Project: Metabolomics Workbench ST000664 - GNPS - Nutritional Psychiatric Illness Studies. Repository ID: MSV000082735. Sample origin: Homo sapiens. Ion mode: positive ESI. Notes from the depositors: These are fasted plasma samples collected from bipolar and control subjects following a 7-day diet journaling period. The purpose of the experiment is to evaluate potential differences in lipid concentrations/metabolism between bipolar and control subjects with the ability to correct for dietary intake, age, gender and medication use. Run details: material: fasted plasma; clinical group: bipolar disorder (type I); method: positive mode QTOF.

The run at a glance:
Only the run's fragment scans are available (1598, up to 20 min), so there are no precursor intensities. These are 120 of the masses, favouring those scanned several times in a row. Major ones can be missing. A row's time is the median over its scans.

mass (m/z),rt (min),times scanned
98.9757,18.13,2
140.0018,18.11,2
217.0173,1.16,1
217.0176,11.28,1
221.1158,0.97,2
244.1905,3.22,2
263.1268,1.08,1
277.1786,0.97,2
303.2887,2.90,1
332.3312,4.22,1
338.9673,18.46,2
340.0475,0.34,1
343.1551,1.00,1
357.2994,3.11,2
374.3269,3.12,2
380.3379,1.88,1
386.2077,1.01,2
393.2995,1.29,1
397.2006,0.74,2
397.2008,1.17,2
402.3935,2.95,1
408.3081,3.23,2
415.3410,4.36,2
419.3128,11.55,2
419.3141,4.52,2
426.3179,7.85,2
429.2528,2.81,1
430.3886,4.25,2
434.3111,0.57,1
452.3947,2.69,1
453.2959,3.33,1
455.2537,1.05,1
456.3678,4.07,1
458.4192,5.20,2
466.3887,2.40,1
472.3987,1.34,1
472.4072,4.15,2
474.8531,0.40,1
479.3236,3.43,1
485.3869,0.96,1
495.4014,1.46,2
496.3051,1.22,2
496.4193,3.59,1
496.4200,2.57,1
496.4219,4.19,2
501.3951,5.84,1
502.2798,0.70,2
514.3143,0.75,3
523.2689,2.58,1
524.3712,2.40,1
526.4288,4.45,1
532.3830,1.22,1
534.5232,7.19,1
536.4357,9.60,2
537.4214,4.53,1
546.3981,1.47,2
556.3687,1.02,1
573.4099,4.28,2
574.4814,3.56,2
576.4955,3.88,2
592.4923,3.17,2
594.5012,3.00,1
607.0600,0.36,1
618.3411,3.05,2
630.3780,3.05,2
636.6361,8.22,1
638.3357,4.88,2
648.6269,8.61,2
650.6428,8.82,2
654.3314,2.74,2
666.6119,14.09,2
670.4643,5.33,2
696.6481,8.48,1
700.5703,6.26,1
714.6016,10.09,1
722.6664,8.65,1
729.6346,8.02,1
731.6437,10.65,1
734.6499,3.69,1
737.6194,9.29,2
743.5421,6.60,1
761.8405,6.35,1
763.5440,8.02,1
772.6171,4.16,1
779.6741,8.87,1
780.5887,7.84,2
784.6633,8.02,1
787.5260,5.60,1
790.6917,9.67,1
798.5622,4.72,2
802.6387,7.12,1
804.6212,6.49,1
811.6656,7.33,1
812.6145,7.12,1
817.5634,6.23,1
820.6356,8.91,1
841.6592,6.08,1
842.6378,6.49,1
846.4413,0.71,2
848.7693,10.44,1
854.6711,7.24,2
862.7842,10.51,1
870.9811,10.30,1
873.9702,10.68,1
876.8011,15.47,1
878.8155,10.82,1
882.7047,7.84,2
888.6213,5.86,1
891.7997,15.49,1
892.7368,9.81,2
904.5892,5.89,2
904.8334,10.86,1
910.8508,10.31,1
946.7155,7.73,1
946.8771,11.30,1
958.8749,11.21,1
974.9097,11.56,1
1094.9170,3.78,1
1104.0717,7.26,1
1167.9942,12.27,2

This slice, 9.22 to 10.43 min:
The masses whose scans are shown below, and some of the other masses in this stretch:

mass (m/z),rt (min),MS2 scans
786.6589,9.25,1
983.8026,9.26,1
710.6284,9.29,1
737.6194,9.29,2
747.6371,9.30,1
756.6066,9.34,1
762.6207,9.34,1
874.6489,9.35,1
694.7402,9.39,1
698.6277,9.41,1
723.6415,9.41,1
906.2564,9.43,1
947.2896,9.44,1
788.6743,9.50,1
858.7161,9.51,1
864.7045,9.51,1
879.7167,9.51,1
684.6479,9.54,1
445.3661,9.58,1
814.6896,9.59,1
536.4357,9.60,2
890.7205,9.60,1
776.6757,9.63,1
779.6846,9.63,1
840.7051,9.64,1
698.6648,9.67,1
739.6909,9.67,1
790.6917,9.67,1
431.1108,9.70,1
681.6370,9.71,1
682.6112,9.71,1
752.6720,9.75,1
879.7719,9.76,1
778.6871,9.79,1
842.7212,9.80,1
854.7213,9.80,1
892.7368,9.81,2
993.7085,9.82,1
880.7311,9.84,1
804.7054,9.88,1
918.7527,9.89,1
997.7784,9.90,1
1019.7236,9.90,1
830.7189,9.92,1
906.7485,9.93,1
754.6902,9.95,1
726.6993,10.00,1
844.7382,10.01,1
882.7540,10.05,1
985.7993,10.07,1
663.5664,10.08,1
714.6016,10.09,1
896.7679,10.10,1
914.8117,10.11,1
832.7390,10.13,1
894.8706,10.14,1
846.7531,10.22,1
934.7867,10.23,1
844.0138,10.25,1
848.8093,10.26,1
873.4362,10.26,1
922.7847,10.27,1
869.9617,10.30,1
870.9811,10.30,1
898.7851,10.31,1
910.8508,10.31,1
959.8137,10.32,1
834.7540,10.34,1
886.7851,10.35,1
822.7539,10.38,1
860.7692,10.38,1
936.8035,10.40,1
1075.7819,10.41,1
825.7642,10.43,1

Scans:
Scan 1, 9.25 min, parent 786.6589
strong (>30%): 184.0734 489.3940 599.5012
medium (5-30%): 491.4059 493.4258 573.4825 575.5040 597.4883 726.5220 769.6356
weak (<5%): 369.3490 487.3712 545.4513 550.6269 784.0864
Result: triacylglycerol; TG 46:5; C49H84O6; [M+NH4]+.
Fragment ions: 769.6356 C49H85O6+ (NH3 lost); 599.5012 C39H67O4+ (C10H21NO2 lost); 597.4883 C39H65O4+ (C10H23NO2 lost); 575.5040 C37H67O4+; 550.6269 C38H80N+; 493.4258 C31H57O4+; 489.3940 C31H53O4+

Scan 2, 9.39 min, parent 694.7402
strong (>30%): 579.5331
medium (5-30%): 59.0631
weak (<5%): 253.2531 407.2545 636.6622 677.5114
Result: Likely inorganic or metal-containing ion.

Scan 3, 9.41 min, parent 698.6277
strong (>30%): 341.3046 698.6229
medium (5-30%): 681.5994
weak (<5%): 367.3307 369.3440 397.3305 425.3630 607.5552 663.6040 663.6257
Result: Composition C42H84NO6+; not identified further. Likely class: Glycerolipids.
Fragment ions: 698.6229 precursor; 341.3046 C21H41O3+

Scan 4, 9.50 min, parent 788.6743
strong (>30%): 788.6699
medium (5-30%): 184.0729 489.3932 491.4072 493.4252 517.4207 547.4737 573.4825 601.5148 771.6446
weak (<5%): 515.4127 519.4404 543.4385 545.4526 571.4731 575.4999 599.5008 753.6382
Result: The ion is best explained as C49H90NO6+.
Fragment ions: 788.6699 precursor; 753.6382 C49H85O5+ (H2O + NH3 lost); 599.5008 C39H67O4+ (C10H23NO2 lost); 571.4731 C37H63O4+; 547.4737 C35H63O4+; 543.4385 C35H59O4+; 519.4404 C33H59O4+; 515.4127 C33H55O4+; 493.4252 C31H57O4+; 491.4072 C31H55O4+; 489.3932 C31H53O4+

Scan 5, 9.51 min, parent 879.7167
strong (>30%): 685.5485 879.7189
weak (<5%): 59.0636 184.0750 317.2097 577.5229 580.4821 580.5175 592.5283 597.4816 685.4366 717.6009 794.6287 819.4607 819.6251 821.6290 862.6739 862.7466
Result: Tentative composition C55H95N2O6+. Another ion of the same compound would help confirm this.
Fragment ions: 879.7189 precursor; 685.5485 C42H73N2O5+ (C13H22O lost); 597.4816 C34H65N2O6+

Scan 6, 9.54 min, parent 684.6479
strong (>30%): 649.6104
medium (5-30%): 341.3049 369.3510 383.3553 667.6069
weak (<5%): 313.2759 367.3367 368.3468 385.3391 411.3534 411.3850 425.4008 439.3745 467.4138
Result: Tentative composition C42H86NO5+.
Fragment ions: 649.6104 C42H81O4+ (H2O + NH3 lost); 383.3553 C24H47O3+; 369.3510 C27H45+; 341.3049 C21H41O3+

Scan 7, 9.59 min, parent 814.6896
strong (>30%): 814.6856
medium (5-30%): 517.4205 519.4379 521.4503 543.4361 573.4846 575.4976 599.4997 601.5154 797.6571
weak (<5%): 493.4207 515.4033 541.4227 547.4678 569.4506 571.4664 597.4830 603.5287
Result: Level 4: C51H92NO6+.
Fragment ions: 814.6856 precursor; 541.4227 C35H57O4+

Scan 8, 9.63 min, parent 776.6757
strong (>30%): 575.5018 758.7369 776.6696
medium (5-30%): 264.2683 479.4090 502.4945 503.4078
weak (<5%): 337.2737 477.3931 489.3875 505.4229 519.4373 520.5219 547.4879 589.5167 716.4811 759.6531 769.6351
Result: Formula only (level 4): ion C48H90NO6+; adduct uncertain.
Fragment ions: 776.6696 precursor; 759.6531 C48H87O6+ (NH3 lost); 589.5167 C38H69O4+ (C10H21NO2 lost); 575.5018 C37H67O4+; 505.4229 C32H57O4+; 503.4078 C32H55O4+; 479.4090 C30H55O4+; 264.2683 C18H34N+

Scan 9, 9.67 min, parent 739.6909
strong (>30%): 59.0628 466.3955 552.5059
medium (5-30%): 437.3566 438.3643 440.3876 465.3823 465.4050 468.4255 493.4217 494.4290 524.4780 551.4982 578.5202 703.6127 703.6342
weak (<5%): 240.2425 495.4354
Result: Tentative composition C45H91N2O5+. Another ion of the same compound would help confirm this.

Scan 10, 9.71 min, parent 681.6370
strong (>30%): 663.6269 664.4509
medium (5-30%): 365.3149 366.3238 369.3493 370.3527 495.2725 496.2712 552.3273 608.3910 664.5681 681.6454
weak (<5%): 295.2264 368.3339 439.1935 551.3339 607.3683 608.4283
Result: Composition C43H85O5+; not identified further. Some main peaks are unassigned, so the spectrum may be mixed.

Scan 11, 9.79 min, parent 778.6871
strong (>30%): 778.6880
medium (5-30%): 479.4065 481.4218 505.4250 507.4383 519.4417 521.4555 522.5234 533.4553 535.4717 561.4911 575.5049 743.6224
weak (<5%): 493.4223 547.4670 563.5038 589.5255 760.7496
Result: Composition C48H92NO6+; not identified further.
Fragment ions: 778.6880 precursor; 575.5049 C37H67O4+; 563.5038 C36H67O4+; 561.4911 C36H65O4+; 535.4717 C34H63O4+; 533.4553 C34H61O4+; 522.5234 C34H68NO2+; 521.4555 C33H61O4+; 519.4417 C33H59O4+; 505.4250 C32H57O4+

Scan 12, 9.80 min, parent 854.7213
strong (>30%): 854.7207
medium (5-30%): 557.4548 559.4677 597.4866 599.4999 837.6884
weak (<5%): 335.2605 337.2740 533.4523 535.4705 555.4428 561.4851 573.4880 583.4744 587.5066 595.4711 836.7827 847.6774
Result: Composition C54H96NO6+; not identified further.

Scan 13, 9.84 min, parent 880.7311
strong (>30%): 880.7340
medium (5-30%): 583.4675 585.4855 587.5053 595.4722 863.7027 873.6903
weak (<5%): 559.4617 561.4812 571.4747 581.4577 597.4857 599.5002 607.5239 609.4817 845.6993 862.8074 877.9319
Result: Composition C56H98NO6+; not identified further.

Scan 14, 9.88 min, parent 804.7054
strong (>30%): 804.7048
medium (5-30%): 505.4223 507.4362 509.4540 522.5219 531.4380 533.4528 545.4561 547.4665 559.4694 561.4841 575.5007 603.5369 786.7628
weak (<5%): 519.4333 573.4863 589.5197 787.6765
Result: Composition C50H94NO6+; not identified further.

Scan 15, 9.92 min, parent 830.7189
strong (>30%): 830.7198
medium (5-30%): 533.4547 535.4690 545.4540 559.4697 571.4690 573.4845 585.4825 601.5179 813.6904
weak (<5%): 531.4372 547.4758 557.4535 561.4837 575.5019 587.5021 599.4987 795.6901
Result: Composition C52H96NO6+; not identified further. This scan alone may not settle the call.

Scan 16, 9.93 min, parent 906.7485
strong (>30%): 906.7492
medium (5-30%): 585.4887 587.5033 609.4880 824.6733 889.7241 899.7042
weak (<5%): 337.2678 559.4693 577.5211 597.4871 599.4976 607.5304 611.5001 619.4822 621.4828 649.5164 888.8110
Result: Composition C58H100NO6+; not identified further. This scan alone may not settle the call.
Fragment ions: 906.7492 precursor; 889.7241 C58H97O6+ (NH3 lost); 824.6733 C52H90NO6+ (C6H10 lost); 649.5164 C43H69O4+; 609.4880 C40H65O4+; 607.5304 C38H71O5+; 597.4871 C39H65O4+; 587.5033 C38H67O4+; 585.4887 C38H65O4+; 577.5211 C37H69O4+

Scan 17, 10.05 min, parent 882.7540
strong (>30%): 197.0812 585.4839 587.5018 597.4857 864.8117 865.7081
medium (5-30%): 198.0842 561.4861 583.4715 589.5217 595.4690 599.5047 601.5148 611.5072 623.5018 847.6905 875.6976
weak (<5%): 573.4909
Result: Level 3: TG 53:6 | C56H96O6 | [M+NH4]+.
Fragment ions: 623.5018 C41H67O4+; 611.5072 C40H67O4+; 599.5047 C39H67O4+; 597.4857 C39H65O4+; 589.5217 C38H69O4+; 587.5018 C38H67O4+; 583.4715 C38H63O4+; 573.4909 C37H65O4+; 561.4861 C36H65O4+; 197.0812 C10H13O4+

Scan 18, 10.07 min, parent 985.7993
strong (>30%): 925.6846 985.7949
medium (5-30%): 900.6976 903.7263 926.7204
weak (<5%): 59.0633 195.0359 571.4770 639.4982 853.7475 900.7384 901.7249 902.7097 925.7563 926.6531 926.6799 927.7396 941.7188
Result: Tentative composition C63H105N2O6+. Another ion of the same compound would help confirm this.
Fragment ions: 985.7949 precursor; 927.7396 C61H99O6+ (C2H6N2 lost); 926.7204 C60H96NO6+ (C3H9N lost); 900.6976 C57H92N2O6+•; 639.4982 C41H67O5+

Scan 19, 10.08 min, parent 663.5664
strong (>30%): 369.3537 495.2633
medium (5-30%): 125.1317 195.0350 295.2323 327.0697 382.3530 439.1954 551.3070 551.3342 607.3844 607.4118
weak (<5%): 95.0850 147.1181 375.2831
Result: C45H75O3+; most likely C45H74O3 as [M+H]+. No structure assigned.

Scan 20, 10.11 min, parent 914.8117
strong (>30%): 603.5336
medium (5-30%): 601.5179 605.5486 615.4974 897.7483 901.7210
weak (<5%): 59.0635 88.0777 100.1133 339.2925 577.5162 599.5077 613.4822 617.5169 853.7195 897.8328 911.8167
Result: C58H108NO6+; most likely C58H104O6 as [M+NH4]+. No structure assigned.
Fragment ions: 615.4974 C39H67O5+; 605.5486 C39H73O4+; 603.5336 C39H71O4+; 601.5179 C39H69O4+; 577.5162 C37H69O4+

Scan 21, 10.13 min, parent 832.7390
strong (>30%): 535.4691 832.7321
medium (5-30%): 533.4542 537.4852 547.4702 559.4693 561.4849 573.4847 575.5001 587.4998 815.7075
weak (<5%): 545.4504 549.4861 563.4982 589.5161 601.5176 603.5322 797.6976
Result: The ion is best explained as C52H98NO6+.
Fragment ions: 832.7321 precursor; 603.5322 C39H71O4+; 601.5176 C39H69O4+; 549.4861 C35H65O4+; 547.4702 C35H63O4+; 537.4852 C34H65O4+; 533.4542 C34H61O4+

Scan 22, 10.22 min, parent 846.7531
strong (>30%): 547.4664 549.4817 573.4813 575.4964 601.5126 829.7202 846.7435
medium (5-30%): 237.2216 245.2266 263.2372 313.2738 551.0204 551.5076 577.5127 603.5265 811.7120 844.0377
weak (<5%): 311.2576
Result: Formula only (level 4): ion C53H100NO6+; adduct uncertain.
Fragment ions: 603.5265 C38H69NO4+•; 575.4964 C36H65NO4+•; 551.5076 C35H67O4+; 313.2738 C19H37O3+; 311.2576 C19H35O3+; 263.2372 C18H31O+; 245.2266 C18H29+; 237.2216 C16H29O+

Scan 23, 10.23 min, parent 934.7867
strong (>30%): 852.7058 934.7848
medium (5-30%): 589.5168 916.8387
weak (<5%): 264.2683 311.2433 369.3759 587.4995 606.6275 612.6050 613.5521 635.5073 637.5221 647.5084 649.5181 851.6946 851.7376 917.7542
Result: Composition C60H104NO6+; not identified further.
Fragment ions: 934.7848 precursor; 852.7058 C54H94NO6+ (C6H10 lost); 649.5181 C43H69O4+; 647.5084 C43H67O4+; 637.5221 C42H69O4+; 635.5073 C42H67O4+; 589.5168 C38H69O4+; 264.2683 C18H34N+

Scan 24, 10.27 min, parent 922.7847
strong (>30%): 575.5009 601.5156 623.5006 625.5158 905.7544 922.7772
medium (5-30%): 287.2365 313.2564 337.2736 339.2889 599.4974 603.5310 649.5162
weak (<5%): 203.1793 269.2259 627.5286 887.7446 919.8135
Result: Precursor ion composition C59H104NO6+; no structure assigned.
Fragment ions: 922.7772 precursor; 887.7446 C59H99O5+ (H2O + NH3 lost); 649.5162 C43H69O4+; 623.5006 C41H67O4+; 575.5009 C37H67O4+; 339.2889 C21H39O3+; 337.2736 C21H37O3+; 287.2365 C20H31O+; 269.2259 C20H29+; 203.1793 C15H23+

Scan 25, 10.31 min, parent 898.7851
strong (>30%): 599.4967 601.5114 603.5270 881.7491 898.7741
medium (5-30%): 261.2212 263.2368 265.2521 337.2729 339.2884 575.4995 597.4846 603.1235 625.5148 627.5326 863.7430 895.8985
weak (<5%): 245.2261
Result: Composition C57H104NO6+; not identified further.
Fragment ions: 627.5326 C41H71O4+; 603.5270 C38H69NO4+•; 601.5114 C38H67NO4+•; 599.4967 C38H65NO4+•; 339.2884 C21H39O3+; 337.2729 C21H37O3+; 265.2521 C18H33O+; 263.2368 C18H31O+; 261.2212 C18H29O+; 245.2261 C18H29+

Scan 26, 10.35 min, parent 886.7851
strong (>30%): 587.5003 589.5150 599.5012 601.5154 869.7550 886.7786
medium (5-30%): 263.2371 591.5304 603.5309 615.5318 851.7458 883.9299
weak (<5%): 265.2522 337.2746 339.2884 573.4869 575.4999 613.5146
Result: Formula only (level 4): ion C56H104NO6+; adduct uncertain.
Fragment ions: 886.7786 precursor; 851.7458 C56H99O5+ (H2O + NH3 lost); 615.5318 C40H71O4+; 599.5012 C39H67O4+; 263.2371 C18H31O+

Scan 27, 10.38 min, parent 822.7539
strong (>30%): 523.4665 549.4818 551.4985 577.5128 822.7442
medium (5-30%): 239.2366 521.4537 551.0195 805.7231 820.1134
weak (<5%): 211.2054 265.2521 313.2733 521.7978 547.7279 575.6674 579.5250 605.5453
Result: Tentative composition C51H100NO6+. The call may need more than this one scan. Some main peaks are unassigned, so the spectrum may be mixed.

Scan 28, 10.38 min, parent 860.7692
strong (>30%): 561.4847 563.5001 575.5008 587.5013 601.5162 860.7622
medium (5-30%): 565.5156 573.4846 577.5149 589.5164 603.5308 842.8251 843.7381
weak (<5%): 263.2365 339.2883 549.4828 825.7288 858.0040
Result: Precursor ion composition C54H102NO6+; no structure assigned.
Fragment ions: 860.7622 precursor; 601.5162 C39H69O4+; 589.5164 C38H69O4+; 587.5013 C38H67O4+; 575.5008 C37H67O4+; 339.2883 C21H39O3+

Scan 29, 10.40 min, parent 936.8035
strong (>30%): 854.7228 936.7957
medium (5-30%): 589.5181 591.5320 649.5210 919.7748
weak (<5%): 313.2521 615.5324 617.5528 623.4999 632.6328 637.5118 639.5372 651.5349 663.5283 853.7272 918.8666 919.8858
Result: No formula scored well. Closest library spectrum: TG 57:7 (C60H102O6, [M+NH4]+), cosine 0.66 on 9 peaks; too weak to name it.

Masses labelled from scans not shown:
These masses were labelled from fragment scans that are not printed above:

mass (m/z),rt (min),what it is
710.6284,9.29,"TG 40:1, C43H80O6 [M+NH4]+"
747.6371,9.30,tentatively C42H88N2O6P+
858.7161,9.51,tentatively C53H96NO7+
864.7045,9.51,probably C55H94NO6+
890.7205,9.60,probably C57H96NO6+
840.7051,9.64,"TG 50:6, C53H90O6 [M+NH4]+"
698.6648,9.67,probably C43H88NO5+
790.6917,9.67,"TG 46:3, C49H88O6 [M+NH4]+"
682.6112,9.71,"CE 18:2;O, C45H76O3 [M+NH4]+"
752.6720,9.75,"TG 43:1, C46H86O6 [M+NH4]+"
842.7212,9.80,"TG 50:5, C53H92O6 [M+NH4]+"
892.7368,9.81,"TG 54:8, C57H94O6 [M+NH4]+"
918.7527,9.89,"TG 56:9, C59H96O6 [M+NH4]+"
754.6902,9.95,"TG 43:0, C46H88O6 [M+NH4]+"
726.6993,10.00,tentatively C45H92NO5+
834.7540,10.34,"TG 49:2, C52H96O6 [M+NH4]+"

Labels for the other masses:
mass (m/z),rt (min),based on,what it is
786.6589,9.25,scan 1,"TG 46:5, C49H84O6 [M+NH4]+"
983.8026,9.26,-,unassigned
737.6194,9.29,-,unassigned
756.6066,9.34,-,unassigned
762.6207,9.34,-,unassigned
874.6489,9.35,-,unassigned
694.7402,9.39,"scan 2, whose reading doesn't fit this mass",unassigned
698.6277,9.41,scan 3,C42H84NO6+
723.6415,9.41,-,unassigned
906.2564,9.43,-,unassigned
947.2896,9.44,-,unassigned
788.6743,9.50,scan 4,C49H90NO6+
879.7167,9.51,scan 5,tentatively C55H95N2O6+
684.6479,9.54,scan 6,tentatively C42H86NO5+
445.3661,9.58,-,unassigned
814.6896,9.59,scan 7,C51H92NO6+
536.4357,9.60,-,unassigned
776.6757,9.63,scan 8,C48H90NO6+
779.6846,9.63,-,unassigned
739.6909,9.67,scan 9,tentatively C45H91N2O5+
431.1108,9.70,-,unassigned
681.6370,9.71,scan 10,probably C43H85O5+ (the spectrum may be mixed)
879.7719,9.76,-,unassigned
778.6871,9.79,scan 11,C48H92NO6+
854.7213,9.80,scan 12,probably C54H96NO6+
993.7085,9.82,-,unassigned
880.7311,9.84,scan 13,probably C56H98NO6+
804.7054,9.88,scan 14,probably C50H94NO6+
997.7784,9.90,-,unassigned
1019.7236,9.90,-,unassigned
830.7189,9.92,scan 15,probably C52H96NO6+
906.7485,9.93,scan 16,probably C58H100NO6+
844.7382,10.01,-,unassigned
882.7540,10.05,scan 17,"TG 53:6, C56H96O6 [M+NH4]+"
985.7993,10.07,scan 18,tentatively C63H105N2O6+
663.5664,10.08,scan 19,probably C45H74O3 [M+H]+
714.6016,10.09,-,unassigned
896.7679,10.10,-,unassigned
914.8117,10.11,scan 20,probably C58H104O6 [M+NH4]+
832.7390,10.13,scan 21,C52H98NO6+
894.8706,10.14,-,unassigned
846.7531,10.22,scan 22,C53H100NO6+
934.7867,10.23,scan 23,C60H104NO6+
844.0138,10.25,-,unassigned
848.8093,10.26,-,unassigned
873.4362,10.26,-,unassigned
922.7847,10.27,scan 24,C59H104NO6+
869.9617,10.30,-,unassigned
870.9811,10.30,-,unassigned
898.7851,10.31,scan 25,C57H104NO6+
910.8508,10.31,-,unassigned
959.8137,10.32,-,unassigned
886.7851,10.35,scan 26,C56H104NO6+
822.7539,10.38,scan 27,tentatively C51H100NO6+ (the spectrum may be mixed)
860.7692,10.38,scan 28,C54H102NO6+
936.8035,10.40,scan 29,unassigned
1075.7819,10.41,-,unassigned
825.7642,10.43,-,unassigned